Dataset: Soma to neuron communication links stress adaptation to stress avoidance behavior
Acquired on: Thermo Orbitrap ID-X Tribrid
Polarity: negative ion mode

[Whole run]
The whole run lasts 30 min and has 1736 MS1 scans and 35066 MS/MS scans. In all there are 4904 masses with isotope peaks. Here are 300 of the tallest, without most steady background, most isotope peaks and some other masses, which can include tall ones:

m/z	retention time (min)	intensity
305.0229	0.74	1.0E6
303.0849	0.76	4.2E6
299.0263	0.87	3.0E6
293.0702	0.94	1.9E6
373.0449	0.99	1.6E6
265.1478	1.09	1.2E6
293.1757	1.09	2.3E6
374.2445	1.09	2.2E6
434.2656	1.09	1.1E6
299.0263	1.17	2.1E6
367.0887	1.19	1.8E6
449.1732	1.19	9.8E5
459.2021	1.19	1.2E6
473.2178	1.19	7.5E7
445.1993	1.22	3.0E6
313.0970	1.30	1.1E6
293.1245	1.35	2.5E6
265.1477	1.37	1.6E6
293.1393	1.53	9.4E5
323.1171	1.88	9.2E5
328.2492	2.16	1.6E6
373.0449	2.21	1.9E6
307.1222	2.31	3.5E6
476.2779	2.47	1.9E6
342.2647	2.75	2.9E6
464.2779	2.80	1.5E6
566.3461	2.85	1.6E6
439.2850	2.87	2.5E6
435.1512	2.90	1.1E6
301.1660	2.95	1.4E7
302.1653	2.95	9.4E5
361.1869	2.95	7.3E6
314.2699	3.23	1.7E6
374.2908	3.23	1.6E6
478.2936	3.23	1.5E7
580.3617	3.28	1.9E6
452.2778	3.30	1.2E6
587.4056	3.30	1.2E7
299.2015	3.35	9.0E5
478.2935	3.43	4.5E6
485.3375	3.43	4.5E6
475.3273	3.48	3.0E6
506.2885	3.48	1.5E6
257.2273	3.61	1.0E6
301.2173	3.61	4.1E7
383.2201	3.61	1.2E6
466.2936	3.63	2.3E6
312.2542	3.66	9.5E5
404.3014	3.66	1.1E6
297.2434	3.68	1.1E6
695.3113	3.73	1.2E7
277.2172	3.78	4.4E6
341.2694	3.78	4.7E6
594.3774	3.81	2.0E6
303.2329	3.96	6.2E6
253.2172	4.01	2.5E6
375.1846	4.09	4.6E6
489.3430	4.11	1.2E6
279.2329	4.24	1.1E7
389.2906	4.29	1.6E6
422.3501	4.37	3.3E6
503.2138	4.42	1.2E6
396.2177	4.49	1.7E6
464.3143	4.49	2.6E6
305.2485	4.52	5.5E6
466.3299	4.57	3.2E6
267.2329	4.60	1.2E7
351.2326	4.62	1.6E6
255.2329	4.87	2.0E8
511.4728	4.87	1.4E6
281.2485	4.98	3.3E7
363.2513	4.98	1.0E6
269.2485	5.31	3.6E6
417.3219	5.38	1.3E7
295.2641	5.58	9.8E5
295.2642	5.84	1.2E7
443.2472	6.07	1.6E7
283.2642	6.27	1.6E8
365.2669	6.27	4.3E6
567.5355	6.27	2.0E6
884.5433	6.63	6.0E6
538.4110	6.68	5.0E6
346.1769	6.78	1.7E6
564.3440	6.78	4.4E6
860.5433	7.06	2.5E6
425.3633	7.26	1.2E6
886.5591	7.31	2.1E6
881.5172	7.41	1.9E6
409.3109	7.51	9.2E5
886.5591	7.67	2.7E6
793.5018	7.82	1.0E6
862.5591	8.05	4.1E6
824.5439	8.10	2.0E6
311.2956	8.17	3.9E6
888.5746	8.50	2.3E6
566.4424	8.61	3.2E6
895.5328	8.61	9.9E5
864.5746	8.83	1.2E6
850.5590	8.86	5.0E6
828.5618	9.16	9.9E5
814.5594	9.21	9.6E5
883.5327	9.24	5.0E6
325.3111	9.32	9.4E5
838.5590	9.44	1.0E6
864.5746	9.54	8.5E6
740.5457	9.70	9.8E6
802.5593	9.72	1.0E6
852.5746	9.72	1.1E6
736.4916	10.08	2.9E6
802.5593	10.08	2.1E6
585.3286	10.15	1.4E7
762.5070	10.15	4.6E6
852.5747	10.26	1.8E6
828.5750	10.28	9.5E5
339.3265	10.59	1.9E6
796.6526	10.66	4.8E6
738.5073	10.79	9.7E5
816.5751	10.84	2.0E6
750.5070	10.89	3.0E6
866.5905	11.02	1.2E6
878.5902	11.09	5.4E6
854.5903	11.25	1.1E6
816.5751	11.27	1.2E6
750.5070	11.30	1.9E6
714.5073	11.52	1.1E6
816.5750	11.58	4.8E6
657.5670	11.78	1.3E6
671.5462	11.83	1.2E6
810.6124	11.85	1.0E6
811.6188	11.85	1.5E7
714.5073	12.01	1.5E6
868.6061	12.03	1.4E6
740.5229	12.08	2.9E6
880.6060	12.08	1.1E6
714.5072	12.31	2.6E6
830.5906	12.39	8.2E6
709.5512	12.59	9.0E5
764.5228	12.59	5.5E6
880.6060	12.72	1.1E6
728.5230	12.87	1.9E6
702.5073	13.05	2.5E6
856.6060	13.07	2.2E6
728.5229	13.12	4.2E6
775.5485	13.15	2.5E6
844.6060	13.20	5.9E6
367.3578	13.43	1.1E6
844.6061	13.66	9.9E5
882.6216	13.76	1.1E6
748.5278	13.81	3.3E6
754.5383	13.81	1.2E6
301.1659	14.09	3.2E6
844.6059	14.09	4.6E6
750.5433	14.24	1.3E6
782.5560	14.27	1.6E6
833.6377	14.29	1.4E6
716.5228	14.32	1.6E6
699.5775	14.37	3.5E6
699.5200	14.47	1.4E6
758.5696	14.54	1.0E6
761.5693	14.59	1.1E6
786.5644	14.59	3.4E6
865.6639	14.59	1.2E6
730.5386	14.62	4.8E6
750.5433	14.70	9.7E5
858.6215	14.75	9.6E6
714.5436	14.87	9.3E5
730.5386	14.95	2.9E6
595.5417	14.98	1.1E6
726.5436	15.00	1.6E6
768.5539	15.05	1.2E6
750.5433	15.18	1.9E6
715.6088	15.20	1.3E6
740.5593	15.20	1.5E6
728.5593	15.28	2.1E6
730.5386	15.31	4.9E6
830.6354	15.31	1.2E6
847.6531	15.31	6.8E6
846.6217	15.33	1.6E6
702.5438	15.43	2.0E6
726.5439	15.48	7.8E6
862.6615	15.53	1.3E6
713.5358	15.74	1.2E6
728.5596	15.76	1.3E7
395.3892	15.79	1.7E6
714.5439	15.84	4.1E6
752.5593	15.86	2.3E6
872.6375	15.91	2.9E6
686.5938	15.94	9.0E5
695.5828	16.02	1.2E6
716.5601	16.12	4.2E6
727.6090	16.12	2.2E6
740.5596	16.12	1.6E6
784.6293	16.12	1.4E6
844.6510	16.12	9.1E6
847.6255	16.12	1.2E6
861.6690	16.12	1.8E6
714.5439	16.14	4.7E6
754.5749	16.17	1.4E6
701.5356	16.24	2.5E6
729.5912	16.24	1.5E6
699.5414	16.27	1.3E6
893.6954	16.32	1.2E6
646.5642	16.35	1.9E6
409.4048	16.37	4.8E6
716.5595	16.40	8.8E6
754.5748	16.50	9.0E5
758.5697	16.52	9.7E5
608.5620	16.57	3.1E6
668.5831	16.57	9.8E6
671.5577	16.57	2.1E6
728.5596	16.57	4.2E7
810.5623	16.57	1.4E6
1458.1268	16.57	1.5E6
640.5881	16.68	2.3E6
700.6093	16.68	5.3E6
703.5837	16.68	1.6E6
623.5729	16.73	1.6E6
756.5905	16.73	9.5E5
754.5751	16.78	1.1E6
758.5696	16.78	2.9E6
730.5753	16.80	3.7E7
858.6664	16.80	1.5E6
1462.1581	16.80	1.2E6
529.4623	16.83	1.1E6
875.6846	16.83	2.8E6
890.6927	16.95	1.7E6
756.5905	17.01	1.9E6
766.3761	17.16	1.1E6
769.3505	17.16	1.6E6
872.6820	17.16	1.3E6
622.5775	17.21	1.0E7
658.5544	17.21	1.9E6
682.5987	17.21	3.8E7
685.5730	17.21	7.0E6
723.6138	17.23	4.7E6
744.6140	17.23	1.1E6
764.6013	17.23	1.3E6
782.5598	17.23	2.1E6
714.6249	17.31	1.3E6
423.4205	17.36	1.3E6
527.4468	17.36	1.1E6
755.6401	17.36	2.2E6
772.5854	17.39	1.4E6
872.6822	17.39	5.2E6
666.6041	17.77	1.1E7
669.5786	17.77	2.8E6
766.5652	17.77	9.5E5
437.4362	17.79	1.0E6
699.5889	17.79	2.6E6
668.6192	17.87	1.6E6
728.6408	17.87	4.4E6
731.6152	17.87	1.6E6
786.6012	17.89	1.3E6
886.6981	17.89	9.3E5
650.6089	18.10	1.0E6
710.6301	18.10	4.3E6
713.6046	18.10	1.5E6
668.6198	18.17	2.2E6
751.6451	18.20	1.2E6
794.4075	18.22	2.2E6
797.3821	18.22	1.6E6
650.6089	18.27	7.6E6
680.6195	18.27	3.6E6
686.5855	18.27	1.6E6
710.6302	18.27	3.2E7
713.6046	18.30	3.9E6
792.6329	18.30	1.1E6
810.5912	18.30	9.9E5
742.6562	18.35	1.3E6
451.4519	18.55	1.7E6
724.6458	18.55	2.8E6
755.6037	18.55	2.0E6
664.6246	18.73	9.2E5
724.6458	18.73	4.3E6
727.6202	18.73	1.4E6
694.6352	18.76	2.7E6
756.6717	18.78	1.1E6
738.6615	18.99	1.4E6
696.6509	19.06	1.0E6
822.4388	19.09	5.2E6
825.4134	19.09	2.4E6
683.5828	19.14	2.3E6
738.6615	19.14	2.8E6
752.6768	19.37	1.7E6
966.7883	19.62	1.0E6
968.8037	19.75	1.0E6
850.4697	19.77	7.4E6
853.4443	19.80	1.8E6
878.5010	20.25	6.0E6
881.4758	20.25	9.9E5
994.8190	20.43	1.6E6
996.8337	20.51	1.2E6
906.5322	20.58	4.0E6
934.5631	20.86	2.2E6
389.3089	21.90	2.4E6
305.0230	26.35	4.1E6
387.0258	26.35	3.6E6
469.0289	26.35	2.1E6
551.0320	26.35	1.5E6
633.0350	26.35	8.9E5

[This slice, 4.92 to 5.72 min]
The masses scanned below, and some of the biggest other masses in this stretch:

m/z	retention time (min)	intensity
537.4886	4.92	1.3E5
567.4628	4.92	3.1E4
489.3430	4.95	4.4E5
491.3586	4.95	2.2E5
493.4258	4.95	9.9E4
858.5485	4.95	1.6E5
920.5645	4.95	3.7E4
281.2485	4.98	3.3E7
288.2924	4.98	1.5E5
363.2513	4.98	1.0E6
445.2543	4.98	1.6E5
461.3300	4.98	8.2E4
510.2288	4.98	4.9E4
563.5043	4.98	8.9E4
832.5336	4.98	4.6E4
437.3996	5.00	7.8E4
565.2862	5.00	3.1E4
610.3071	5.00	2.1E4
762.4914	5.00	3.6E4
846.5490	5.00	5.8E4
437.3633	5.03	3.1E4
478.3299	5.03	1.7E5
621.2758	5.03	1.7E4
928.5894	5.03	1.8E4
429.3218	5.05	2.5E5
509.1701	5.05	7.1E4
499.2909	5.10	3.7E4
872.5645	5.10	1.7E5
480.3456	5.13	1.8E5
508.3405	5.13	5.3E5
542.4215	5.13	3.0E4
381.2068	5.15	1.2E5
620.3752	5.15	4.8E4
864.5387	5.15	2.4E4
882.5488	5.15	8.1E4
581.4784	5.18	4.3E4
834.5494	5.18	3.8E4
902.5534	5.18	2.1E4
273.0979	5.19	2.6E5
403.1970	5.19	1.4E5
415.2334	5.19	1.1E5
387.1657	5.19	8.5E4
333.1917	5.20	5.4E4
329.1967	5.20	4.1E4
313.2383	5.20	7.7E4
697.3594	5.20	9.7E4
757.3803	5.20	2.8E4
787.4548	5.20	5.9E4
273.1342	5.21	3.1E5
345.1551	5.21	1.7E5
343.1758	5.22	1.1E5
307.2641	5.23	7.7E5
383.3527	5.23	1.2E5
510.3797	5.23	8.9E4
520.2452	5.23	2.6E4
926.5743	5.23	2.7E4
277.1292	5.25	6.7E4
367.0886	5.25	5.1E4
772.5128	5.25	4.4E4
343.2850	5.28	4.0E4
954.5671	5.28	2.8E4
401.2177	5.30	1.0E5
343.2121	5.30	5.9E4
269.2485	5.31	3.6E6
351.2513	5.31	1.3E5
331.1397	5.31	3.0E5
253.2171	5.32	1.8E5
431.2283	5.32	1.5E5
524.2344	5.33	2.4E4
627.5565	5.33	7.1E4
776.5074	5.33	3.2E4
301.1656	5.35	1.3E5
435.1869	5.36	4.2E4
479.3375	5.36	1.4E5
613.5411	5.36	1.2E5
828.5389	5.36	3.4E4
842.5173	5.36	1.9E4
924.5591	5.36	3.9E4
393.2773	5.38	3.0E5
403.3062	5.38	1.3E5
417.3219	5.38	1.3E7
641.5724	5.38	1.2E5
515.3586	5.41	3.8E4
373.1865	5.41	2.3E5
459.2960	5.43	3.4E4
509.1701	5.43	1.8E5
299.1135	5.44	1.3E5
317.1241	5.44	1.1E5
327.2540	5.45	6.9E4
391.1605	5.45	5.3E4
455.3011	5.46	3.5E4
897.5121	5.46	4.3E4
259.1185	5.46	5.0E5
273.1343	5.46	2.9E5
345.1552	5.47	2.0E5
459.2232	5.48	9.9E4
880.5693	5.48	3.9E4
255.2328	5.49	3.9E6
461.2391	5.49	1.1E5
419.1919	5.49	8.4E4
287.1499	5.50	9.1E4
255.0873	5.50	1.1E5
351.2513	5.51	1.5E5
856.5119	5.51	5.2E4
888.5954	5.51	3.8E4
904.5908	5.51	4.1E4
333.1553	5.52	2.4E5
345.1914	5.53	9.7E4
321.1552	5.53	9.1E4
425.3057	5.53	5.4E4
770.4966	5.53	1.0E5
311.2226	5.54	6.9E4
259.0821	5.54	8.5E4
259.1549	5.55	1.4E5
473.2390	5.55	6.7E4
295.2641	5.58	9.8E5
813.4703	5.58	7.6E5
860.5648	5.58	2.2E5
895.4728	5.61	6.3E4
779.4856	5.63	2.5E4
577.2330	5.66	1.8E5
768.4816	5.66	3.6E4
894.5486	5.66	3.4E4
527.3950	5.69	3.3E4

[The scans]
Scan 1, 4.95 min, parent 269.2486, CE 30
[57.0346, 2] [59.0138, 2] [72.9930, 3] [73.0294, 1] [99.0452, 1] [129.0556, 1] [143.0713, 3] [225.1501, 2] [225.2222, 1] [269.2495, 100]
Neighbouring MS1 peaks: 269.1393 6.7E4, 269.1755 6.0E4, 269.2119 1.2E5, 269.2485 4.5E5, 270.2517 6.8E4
C17H33O2-; most likely C17H34O2 as [M-H]-. No structure assigned.

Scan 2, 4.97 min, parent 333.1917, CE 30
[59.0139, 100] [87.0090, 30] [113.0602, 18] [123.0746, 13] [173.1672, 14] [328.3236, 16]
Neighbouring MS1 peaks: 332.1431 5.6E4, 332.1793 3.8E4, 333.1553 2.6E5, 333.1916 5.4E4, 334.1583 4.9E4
Ion formula C16H29O7-; adduct and structure open. This ion alone may not settle the call.
Peak assignments: 113.0602 C6H9O2-; 87.0090 C3H3O3-; 59.0139 C2H3O2-

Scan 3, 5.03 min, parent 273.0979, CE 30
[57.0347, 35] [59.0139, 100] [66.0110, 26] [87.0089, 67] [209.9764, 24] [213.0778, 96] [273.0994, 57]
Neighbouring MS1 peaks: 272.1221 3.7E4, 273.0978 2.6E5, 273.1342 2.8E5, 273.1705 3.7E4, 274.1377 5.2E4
Ion formula C12H17O7-; adduct and structure open.
Peak assignments: 273.0994 C12H17O7- precursor; 213.0778 C10H13O5- (loss of C2H4O2); 87.0089 C3H3O3- (loss of C9H14O4); 66.0110 C4H2O-•; 59.0139 C2H3O2-; 57.0347 C3H5O-

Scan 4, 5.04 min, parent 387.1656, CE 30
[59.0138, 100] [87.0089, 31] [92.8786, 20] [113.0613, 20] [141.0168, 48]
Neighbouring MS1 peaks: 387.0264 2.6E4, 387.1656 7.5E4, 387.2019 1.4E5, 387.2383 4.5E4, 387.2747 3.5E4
Ion formula C18H27O9-; adduct and structure open.
Peak assignments: 113.0613 C6H9O2-; 87.0089 C3H3O3-; 59.0138 C2H3O2-

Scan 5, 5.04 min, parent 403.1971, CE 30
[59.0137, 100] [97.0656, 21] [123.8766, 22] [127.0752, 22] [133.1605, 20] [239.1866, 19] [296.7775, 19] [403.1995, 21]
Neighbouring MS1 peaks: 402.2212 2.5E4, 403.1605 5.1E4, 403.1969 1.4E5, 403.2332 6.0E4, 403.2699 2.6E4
Ion formula C19H31O9-; adduct and structure open. This ion alone may not settle the call.
Peak assignments: 403.1995 C19H31O9- precursor; 97.0656 C6H9O-; 59.0137 C2H3O2-

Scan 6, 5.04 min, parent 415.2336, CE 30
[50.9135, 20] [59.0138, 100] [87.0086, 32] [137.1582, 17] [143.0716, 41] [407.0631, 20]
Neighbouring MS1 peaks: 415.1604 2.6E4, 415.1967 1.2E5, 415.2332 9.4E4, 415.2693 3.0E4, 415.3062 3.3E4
Ion formula C21H35O8-; adduct and structure open.
Peak assignments: 143.0716 C7H11O3-; 87.0086 C3H3O3-; 59.0138 C2H3O2-

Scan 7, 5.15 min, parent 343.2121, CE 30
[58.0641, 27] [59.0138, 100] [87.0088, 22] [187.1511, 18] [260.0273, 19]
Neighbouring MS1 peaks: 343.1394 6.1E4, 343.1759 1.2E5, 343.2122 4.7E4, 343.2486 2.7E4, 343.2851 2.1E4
Ion formula C18H31O6-; adduct and structure open.
Peak assignments: 87.0088 C3H3O3-; 59.0138 C2H3O2-

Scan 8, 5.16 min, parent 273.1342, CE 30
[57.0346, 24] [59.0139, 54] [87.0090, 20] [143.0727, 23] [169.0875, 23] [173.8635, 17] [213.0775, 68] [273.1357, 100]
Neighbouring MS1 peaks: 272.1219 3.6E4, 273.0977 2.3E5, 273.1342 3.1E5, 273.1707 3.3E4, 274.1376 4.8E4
Ion formula C13H21O6-; adduct and structure open.
Peak assignments: 273.1357 C13H21O6- precursor; 213.0775 C10H13O5- (loss of C3H8O); 169.0875 C9H13O3- (loss of C4H8O3); 87.0090 C3H3O3- (loss of C10H18O3); 59.0139 C2H3O2-; 57.0346 C3H5O-

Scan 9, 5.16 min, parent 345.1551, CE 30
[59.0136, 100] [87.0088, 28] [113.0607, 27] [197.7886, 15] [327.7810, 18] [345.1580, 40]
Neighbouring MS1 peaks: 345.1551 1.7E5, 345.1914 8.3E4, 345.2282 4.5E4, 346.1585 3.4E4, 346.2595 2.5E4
Ion formula C16H25O8-; adduct and structure open.
Peak assignments: 345.1580 C16H25O8- precursor; 113.0607 C6H9O2-; 87.0088 C3H3O3-; 59.0136 C2H3O2-

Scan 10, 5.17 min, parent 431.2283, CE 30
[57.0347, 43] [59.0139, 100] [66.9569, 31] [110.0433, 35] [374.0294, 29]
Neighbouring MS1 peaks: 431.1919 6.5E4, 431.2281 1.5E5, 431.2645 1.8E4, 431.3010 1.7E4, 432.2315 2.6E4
Ion formula C21H35O9-; adduct and structure open.
Peak assignments: 59.0139 C2H3O2-; 57.0347 C3H5O-

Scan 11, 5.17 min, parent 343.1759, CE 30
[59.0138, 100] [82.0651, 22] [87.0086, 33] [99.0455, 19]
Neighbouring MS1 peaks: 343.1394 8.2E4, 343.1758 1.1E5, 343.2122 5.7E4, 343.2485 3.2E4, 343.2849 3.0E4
Ion formula C17H27O7-; adduct and structure open.
Peak assignments: 99.0455 C5H7O2-; 87.0086 C3H3O3-; 59.0138 C2H3O2-

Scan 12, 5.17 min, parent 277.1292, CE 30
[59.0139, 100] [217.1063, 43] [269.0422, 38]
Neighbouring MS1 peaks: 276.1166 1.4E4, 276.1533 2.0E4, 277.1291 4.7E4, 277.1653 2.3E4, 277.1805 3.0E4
Ion formula C12H21O7-; adduct and structure open.
Peak assignments: 59.0139 C2H3O2-

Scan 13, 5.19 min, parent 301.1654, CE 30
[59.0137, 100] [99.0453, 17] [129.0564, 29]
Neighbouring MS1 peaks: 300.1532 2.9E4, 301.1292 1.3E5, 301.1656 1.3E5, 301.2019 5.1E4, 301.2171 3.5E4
Ion formula C15H25O6-; adduct and structure open.
Peak assignments: 129.0564 C6H9O3- (loss of C9H16O3); 99.0453 C5H7O2-; 59.0137 C2H3O2-

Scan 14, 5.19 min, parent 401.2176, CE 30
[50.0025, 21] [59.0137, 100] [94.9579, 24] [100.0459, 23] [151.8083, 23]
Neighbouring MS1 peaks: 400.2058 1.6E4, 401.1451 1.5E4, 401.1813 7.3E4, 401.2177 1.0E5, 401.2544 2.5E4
Ion formula C20H33O8-; adduct and structure open.
Peak assignments: 59.0137 C2H3O2-

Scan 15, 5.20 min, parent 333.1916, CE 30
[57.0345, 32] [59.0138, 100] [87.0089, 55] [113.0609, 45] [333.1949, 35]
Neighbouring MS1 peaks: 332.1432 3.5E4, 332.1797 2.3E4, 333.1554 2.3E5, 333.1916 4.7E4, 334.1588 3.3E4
Ion formula C16H29O7-; adduct and structure open. This ion alone may not settle the call.
Peak assignments: 333.1949 C16H29O7- precursor; 113.0609 C6H9O2-; 87.0089 C3H3O3-; 59.0138 C2H3O2-; 57.0345 C3H5O-

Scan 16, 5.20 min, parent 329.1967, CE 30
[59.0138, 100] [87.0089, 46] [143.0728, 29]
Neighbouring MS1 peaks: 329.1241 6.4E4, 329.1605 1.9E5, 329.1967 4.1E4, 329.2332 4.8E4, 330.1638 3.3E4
Ion formula probably C17H29O6-. The spectrum may be mixed.
Peak assignments: 87.0089 C3H3O3-; 59.0138 C2H3O2-

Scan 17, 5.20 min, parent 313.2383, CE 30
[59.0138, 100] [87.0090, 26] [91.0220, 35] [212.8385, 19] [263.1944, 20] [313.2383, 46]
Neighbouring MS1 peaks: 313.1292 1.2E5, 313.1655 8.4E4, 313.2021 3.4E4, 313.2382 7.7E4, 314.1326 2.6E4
Ion formula C18H33O4-; adduct and structure open.
Peak assignments: 313.2383 C18H33O4- precursor; 87.0090 C3H3O3-; 59.0138 C2H3O2-

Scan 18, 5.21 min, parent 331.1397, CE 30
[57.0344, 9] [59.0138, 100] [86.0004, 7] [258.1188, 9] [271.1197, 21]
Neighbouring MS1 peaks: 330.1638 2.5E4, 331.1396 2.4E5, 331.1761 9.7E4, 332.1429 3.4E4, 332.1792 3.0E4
Ion formula C15H23O8-; adduct and structure open.
Peak assignments: 59.0138 C2H3O2-; 57.0344 C3H5O-

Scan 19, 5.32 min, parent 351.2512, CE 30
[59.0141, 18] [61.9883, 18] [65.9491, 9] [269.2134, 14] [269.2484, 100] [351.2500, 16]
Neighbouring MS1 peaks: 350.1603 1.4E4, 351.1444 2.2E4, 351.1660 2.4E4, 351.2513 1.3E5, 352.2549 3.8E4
This mass peaks at the same time as that of scan 1, and the two masses fit one molecule, C17H34O2, as [M-H]- there and [M-H+CH3COONa]- here. That would make the ion C19H36NaO4-.
Peak assignments: 351.2500 C19H36NaO4- precursor; 269.2484 C17H33O2- (loss of C2H3NaO2); 59.0141 C2H3O2-

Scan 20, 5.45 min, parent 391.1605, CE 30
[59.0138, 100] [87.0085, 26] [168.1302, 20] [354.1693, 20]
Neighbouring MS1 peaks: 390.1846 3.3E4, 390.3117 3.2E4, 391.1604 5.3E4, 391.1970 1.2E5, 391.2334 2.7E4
Ion formula C17H27O10-; adduct and structure open.
Peak assignments: 87.0085 C3H3O3-; 59.0138 C2H3O2-

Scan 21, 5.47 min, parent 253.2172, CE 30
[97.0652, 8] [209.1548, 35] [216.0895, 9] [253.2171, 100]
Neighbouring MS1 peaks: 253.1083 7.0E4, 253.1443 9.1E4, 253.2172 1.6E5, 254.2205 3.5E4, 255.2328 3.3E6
C16H29O2-; most likely C16H30O2 as [M-H]-. No structure assigned. The spectrum may be mixed.
Peak assignments: 253.2171 C16H29O2- precursor; 209.1548 C13H21O2- (loss of C3H8); 97.0652 C6H9O- (loss of C10H20O)

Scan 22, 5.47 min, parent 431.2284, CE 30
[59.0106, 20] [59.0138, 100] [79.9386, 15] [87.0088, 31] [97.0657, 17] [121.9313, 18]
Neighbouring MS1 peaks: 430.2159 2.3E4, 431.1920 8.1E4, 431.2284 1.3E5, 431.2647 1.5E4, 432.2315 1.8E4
Ion formula C21H35O9-; adduct and structure open. This scan alone may not settle the call.
Peak assignments: 97.0657 C6H9O-; 87.0088 C3H3O3-; 59.0138 C2H3O2-

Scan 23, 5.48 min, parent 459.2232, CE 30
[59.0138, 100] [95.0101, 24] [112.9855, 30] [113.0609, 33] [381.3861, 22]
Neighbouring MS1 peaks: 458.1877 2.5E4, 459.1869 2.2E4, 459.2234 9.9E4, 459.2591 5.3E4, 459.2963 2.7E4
Ion formula probably C22H35O10-. This scan alone may not settle the call. The spectrum may be mixed.
Peak assignments: 113.0609 C6H9O2-; 59.0138 C2H3O2-

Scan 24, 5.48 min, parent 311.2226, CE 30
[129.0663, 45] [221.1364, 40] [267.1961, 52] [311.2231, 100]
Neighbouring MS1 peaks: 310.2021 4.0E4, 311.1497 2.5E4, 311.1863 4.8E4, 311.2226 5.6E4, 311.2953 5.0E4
Ion formula probably C18H31O4-. The spectrum may be mixed.

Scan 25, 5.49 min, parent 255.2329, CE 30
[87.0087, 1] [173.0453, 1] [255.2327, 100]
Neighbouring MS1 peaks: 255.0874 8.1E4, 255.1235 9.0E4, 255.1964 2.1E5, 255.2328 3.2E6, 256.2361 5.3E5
Ion formula probably C16H31O2-. This scan alone may not settle the call.

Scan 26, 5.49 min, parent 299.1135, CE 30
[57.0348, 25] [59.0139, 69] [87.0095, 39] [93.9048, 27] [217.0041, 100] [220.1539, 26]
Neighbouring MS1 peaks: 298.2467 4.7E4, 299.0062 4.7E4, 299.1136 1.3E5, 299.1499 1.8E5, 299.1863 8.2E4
Ion formula probably C14H19O7-. This scan alone may not settle the call. The spectrum may be mixed.

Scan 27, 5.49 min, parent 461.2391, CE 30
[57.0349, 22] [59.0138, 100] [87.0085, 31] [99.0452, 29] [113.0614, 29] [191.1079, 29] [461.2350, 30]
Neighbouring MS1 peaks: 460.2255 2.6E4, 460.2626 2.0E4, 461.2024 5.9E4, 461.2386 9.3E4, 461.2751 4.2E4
Ion formula probably C22H37O10-. The spectrum may be mixed.
Peak assignments: 461.2350 C22H37O10- precursor; 191.1079 C12H15O2-; 113.0614 C6H9O2-; 99.0452 C5H7O2-; 87.0085 C3H3O3-; 59.0138 C2H3O2-; 57.0349 C3H5O-

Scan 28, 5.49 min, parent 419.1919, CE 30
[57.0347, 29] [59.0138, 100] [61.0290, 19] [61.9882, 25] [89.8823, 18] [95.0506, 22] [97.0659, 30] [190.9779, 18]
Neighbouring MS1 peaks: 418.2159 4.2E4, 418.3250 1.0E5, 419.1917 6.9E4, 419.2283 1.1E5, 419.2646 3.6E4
Ion formula C19H31O10-; adduct and structure open. This scan alone may not settle the call. The spectrum may be mixed.
Peak assignments: 97.0659 C6H9O-; 95.0506 C6H7O-; 61.0290 C2H5O2-; 59.0138 C2H3O2-; 57.0347 C3H5O-

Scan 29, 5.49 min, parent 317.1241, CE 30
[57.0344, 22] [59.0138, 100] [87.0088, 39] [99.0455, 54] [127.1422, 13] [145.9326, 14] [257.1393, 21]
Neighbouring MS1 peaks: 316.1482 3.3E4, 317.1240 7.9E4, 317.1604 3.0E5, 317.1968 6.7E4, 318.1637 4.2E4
Ion formula probably C14H21O8-. The spectrum may be mixed.
Peak assignments: 99.0455 C5H7O2-; 87.0088 C3H3O3-; 59.0138 C2H3O2-; 57.0344 C3H5O-

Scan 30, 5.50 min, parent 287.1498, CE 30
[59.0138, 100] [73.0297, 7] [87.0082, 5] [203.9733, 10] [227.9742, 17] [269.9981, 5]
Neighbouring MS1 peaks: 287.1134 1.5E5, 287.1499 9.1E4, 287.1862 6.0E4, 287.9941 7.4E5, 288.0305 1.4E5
Ion formula probably C14H23O6-. The spectrum may be mixed.
Peak assignments: 87.0082 C3H3O3-; 73.0297 C3H5O2-; 59.0138 C2H3O2-

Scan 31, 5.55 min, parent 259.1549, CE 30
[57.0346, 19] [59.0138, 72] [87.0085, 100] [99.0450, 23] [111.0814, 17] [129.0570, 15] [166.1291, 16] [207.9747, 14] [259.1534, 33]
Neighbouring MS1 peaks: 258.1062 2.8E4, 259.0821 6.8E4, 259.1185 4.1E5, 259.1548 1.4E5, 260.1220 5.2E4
Ion formula C13H23O5-; adduct and structure open.
Peak assignments: 259.1534 C13H23O5- precursor; 111.0814 C7H11O- (loss of C6H12O4); 99.0450 C5H7O2- (loss of C8H16O3); 87.0085 C3H3O3- (loss of C10H20O2); 59.0138 C2H3O2-; 57.0346 C3H5O-

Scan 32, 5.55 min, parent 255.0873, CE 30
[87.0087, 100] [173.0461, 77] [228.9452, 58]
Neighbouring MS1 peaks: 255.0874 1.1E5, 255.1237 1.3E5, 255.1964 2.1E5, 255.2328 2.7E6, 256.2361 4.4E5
Ion formula C12H15O6-; adduct and structure open.
Peak assignments: 173.0461 C7H9O5- (loss of C5H6O); 87.0087 C3H3O3- (loss of C9H12O3)

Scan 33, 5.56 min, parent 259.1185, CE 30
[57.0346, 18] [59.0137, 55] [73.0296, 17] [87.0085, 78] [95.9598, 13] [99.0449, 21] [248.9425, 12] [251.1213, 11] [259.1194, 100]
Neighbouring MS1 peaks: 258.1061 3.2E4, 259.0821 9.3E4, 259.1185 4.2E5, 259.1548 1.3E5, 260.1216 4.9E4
Ion formula C12H19O6-; adduct and structure open.
Peak assignments: 259.1194 C12H19O6- precursor; 99.0449 C5H7O2- (loss of C7H12O4); 87.0085 C3H3O3- (loss of C9H16O3); 73.0296 C3H5O2- (loss of C9H14O4); 59.0137 C2H3O2-; 57.0346 C3H5O-

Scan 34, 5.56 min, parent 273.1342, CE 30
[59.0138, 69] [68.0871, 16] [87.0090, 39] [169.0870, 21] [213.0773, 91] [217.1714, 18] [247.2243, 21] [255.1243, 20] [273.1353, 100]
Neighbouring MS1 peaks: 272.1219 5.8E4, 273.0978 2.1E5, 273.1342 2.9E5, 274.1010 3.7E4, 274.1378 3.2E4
Ion formula C13H21O6-; adduct and structure open.
Peak assignments: 273.1353 C13H21O6- precursor; 255.1243 C13H19O5- (loss of H2O); 213.0773 C10H13O5- (loss of C3H8O); 169.0870 C9H13O3- (loss of C4H8O3); 87.0090 C3H3O3- (loss of C10H18O3); 59.0138 C2H3O2-

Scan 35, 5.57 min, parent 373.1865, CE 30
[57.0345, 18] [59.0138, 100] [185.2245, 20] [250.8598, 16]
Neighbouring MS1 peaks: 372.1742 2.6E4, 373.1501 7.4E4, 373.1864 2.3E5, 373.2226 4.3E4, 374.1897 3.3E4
Ion formula C18H29O8-; adduct and structure open.
Peak assignments: 59.0138 C2H3O2-; 57.0345 C3H5O-

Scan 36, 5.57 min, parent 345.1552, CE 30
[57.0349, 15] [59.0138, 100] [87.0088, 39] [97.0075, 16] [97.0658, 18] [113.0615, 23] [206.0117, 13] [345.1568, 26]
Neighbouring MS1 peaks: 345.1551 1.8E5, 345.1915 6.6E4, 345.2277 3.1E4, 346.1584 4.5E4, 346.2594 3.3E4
Ion formula C16H25O8-; adduct and structure open.
Peak assignments: 345.1568 C16H25O8- precursor; 113.0615 C6H9O2-; 97.0658 C6H9O-; 87.0088 C3H3O3-; 59.0138 C2H3O2-; 57.0349 C3H5O-

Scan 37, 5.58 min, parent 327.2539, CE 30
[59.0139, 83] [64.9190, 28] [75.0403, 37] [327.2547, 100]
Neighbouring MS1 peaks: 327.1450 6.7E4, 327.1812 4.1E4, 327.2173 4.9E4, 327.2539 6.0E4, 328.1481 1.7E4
Ion formula C19H35O4-; adduct and structure open.
Peak assignments: 327.2547 C19H35O4- precursor; 59.0139 C2H3O2-

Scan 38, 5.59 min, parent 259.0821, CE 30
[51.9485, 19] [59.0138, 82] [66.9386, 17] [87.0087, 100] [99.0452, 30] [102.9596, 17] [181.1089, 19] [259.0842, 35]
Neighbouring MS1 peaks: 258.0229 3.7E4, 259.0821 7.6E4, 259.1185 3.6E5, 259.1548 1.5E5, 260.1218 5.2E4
Ion formula C11H15O7-; adduct and structure open.
Peak assignments: 259.0842 C11H15O7- precursor; 99.0452 C5H7O2- (loss of C6H8O5); 87.0087 C3H3O3- (loss of C8H12O4); 59.0138 C2H3O2-

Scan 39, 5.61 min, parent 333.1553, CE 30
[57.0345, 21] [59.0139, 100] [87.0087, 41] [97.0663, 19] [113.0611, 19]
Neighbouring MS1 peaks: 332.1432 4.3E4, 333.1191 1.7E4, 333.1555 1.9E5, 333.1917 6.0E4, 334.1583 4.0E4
Ion formula C15H25O8-; adduct and structure open.
Peak assignments: 113.0611 C6H9O2-; 97.0663 C6H9O-; 87.0087 C3H3O3-; 59.0139 C2H3O2-; 57.0345 C3H5O-

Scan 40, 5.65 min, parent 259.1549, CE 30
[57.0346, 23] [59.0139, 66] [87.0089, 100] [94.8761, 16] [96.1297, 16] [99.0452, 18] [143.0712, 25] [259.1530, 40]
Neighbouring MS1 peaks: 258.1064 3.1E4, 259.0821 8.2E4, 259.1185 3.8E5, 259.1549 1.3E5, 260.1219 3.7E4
Ion formula C13H23O5-; adduct and structure open.
Peak assignments: 259.1530 C13H23O5- precursor; 143.0712 C7H11O3- (loss of C6H12O2); 99.0452 C5H7O2- (loss of C8H16O3); 87.0089 C3H3O3- (loss of C10H20O2); 59.0139 C2H3O2-; 57.0346 C3H5O-

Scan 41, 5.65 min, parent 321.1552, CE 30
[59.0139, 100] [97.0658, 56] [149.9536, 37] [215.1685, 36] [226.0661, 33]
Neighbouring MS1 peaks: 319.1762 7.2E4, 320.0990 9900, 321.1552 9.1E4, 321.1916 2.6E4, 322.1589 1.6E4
Ion formula C14H25O8-; adduct and structure open.
Peak assignments: 97.0658 C6H9O-; 59.0139 C2H3O2-

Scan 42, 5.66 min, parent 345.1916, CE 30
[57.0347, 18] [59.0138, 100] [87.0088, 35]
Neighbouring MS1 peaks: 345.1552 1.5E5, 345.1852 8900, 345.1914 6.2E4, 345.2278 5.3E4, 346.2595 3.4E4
Ion formula C17H29O7-; adduct and structure open.
Peak assignments: 87.0088 C3H3O3-; 59.0138 C2H3O2-; 57.0347 C3H5O-

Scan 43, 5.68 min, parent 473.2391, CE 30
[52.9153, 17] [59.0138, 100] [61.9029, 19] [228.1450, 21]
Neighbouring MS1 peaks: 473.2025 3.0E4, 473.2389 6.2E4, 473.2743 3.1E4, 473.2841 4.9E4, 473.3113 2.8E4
Ion formula probably C23H37O10-. This scan alone may not settle the call. The spectrum may be mixed.
Peak assignments: 59.0138 C2H3O2-

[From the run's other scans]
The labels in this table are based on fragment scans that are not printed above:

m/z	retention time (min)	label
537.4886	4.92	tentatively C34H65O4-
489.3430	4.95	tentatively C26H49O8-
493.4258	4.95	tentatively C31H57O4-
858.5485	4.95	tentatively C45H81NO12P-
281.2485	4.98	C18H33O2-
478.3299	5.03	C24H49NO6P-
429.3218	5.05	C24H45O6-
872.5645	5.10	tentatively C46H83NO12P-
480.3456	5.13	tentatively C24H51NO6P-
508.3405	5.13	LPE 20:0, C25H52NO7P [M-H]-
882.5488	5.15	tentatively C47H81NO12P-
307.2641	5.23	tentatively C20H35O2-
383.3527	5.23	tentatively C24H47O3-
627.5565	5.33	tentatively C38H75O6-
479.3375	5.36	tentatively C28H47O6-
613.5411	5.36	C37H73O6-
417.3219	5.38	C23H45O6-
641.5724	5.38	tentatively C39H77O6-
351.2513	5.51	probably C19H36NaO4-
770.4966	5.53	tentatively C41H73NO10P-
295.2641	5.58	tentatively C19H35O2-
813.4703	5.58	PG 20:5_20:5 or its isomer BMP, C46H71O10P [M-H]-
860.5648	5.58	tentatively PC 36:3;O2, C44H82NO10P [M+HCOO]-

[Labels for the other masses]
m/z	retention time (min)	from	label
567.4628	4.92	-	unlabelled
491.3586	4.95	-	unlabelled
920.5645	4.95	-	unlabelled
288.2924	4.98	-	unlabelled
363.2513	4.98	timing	probably [M-H+CH3COONa]- of the molecule that gives 281.2485 (C18H34O2)
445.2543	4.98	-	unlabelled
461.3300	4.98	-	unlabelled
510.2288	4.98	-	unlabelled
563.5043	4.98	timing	probably [2M-H]- of the molecule that gives 281.2485 (C18H34O2)
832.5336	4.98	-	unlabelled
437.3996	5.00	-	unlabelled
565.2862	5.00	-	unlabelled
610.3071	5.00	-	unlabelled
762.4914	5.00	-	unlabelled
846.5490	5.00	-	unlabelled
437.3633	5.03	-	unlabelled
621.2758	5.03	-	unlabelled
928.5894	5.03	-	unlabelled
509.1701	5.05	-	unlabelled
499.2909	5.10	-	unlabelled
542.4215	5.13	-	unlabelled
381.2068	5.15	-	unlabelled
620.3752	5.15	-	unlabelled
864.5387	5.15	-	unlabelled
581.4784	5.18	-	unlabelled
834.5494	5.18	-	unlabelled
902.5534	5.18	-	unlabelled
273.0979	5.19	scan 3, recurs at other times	C12H17O7- (perhaps background, or a peak's tail)
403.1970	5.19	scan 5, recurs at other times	probably C19H31O9- (perhaps background, or a peak's tail)
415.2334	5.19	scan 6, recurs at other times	C21H35O8- (perhaps background, or a peak's tail)
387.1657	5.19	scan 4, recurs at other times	C18H27O9- (perhaps background, or a peak's tail)
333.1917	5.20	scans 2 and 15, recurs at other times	probably C16H29O7- (perhaps background, or a peak's tail)
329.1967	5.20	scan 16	tentatively C17H29O6- (the spectrum may be mixed)
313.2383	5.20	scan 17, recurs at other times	C18H33O4- (perhaps background, or a peak's tail)
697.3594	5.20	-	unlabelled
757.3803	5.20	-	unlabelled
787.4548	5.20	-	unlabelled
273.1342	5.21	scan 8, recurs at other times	C13H21O6- (perhaps background, or a peak's tail)
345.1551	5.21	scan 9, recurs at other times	C16H25O8- (perhaps background, or a peak's tail)
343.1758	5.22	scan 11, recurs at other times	C17H27O7- (perhaps background, or a peak's tail)
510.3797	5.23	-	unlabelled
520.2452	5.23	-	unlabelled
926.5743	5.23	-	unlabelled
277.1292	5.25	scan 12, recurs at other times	C12H21O7- (perhaps background, or a peak's tail)
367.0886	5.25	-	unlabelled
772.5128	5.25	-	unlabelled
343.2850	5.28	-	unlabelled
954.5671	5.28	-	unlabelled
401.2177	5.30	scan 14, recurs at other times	C20H33O8- (perhaps background, or a peak's tail)
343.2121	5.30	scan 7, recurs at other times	C18H31O6- (perhaps background, or a peak's tail)
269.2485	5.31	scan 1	probably C17H34O2 [M-H]-
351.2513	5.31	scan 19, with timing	probably [M-H+CH3COONa]- of the molecule that gives 269.2485 (C17H34O2)
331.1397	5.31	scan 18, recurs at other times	C15H23O8- (perhaps background, or a peak's tail)
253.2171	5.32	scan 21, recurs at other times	probably C16H30O2 [M-H]- (the spectrum may be mixed) (perhaps background, or a peak's tail)
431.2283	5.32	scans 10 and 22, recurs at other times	C21H35O9- (perhaps background, or a peak's tail)
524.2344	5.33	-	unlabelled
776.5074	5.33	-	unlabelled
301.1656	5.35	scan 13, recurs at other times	C15H25O6- (perhaps background, or a peak's tail)
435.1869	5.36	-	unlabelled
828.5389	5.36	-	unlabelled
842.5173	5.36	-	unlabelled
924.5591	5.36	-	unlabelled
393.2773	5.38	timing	probably [M+Cl]- of the molecule that gives 417.3219 (C21H42O4)
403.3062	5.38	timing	probably [M+HCOO]- of the molecule that gives 417.3219 (C21H42O4)
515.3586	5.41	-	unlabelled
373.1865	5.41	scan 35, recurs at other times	C18H29O8- (perhaps background, or a peak's tail)
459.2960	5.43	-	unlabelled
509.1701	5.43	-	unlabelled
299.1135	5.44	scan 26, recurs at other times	tentatively C14H19O7- (the spectrum may be mixed) (perhaps background, or a peak's tail)
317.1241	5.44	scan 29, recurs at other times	tentatively C14H21O8- (the spectrum may be mixed) (perhaps background, or a peak's tail)
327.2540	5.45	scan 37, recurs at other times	C19H35O4- (perhaps background, or a peak's tail)
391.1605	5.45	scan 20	C17H27O10-
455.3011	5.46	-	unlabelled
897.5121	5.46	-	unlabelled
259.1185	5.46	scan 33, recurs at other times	C12H19O6- (perhaps background, or a peak's tail)
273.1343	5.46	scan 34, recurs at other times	C13H21O6- (perhaps background, or a peak's tail)
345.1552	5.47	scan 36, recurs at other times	C16H25O8- (perhaps background, or a peak's tail)
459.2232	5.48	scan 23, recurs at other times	tentatively C22H35O10- (the spectrum may be mixed) (perhaps background, or a peak's tail)
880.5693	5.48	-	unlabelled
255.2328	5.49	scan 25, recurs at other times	tentatively C16H31O2- (perhaps background, or a peak's tail)
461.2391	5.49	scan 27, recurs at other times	tentatively C22H37O10- (the spectrum may be mixed) (perhaps background, or a peak's tail)
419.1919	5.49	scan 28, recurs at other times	probably C19H31O10- (the spectrum may be mixed) (perhaps background, or a peak's tail)
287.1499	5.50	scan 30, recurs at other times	tentatively C14H23O6- (the spectrum may be mixed) (perhaps background, or a peak's tail)
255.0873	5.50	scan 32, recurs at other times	C12H15O6- (perhaps background, or a peak's tail)
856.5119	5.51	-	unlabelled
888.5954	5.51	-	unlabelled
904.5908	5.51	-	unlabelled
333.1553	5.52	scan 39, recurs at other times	C15H25O8- (perhaps background, or a peak's tail)
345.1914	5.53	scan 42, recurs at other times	C17H29O7- (perhaps background, or a peak's tail)
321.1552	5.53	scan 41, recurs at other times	C14H25O8- (perhaps background, or a peak's tail)
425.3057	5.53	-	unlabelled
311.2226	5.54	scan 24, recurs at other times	tentatively C18H31O4- (the spectrum may be mixed) (perhaps background, or a peak's tail)
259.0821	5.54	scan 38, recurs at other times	C11H15O7- (perhaps background, or a peak's tail)
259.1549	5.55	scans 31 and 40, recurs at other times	C13H23O5- (perhaps background, or a peak's tail)
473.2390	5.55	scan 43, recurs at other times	tentatively C23H37O10- (the spectrum may be mixed) (perhaps background, or a peak's tail)
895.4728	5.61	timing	probably [M-H+CH3COONa]- of the molecule that gives 813.4703 (PG 20:5_20:5 or its isomer BMP)
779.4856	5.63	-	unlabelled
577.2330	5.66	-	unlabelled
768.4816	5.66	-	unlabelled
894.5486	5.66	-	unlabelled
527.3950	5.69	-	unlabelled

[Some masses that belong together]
- At 4.98 min, 3 masses probably come from one molecule, C18H34O2: 281.2485 [M-H]-, 363.2513 [M-H+CH3COONa]- and 563.5043 [2M-H]-.
- At 5.31 min, 2 masses probably come from one molecule, C17H34O2: 269.2485 [M-H]- and 351.2513 [M-H+CH3COONa]-.
- At 5.38 min, 3 masses probably come from one molecule, C21H42O4: 417.3219 [M+CH3COO]-, 403.3062 [M+HCOO]- and 393.2773 [M+Cl]-.
- At 5.58 min, 2 masses probably come from one molecule, PG 20:5_20:5 or its isomer BMP (C46H71O10P): 813.4703 [M-H]- and 895.4728 [M-H+CH3COONa]-.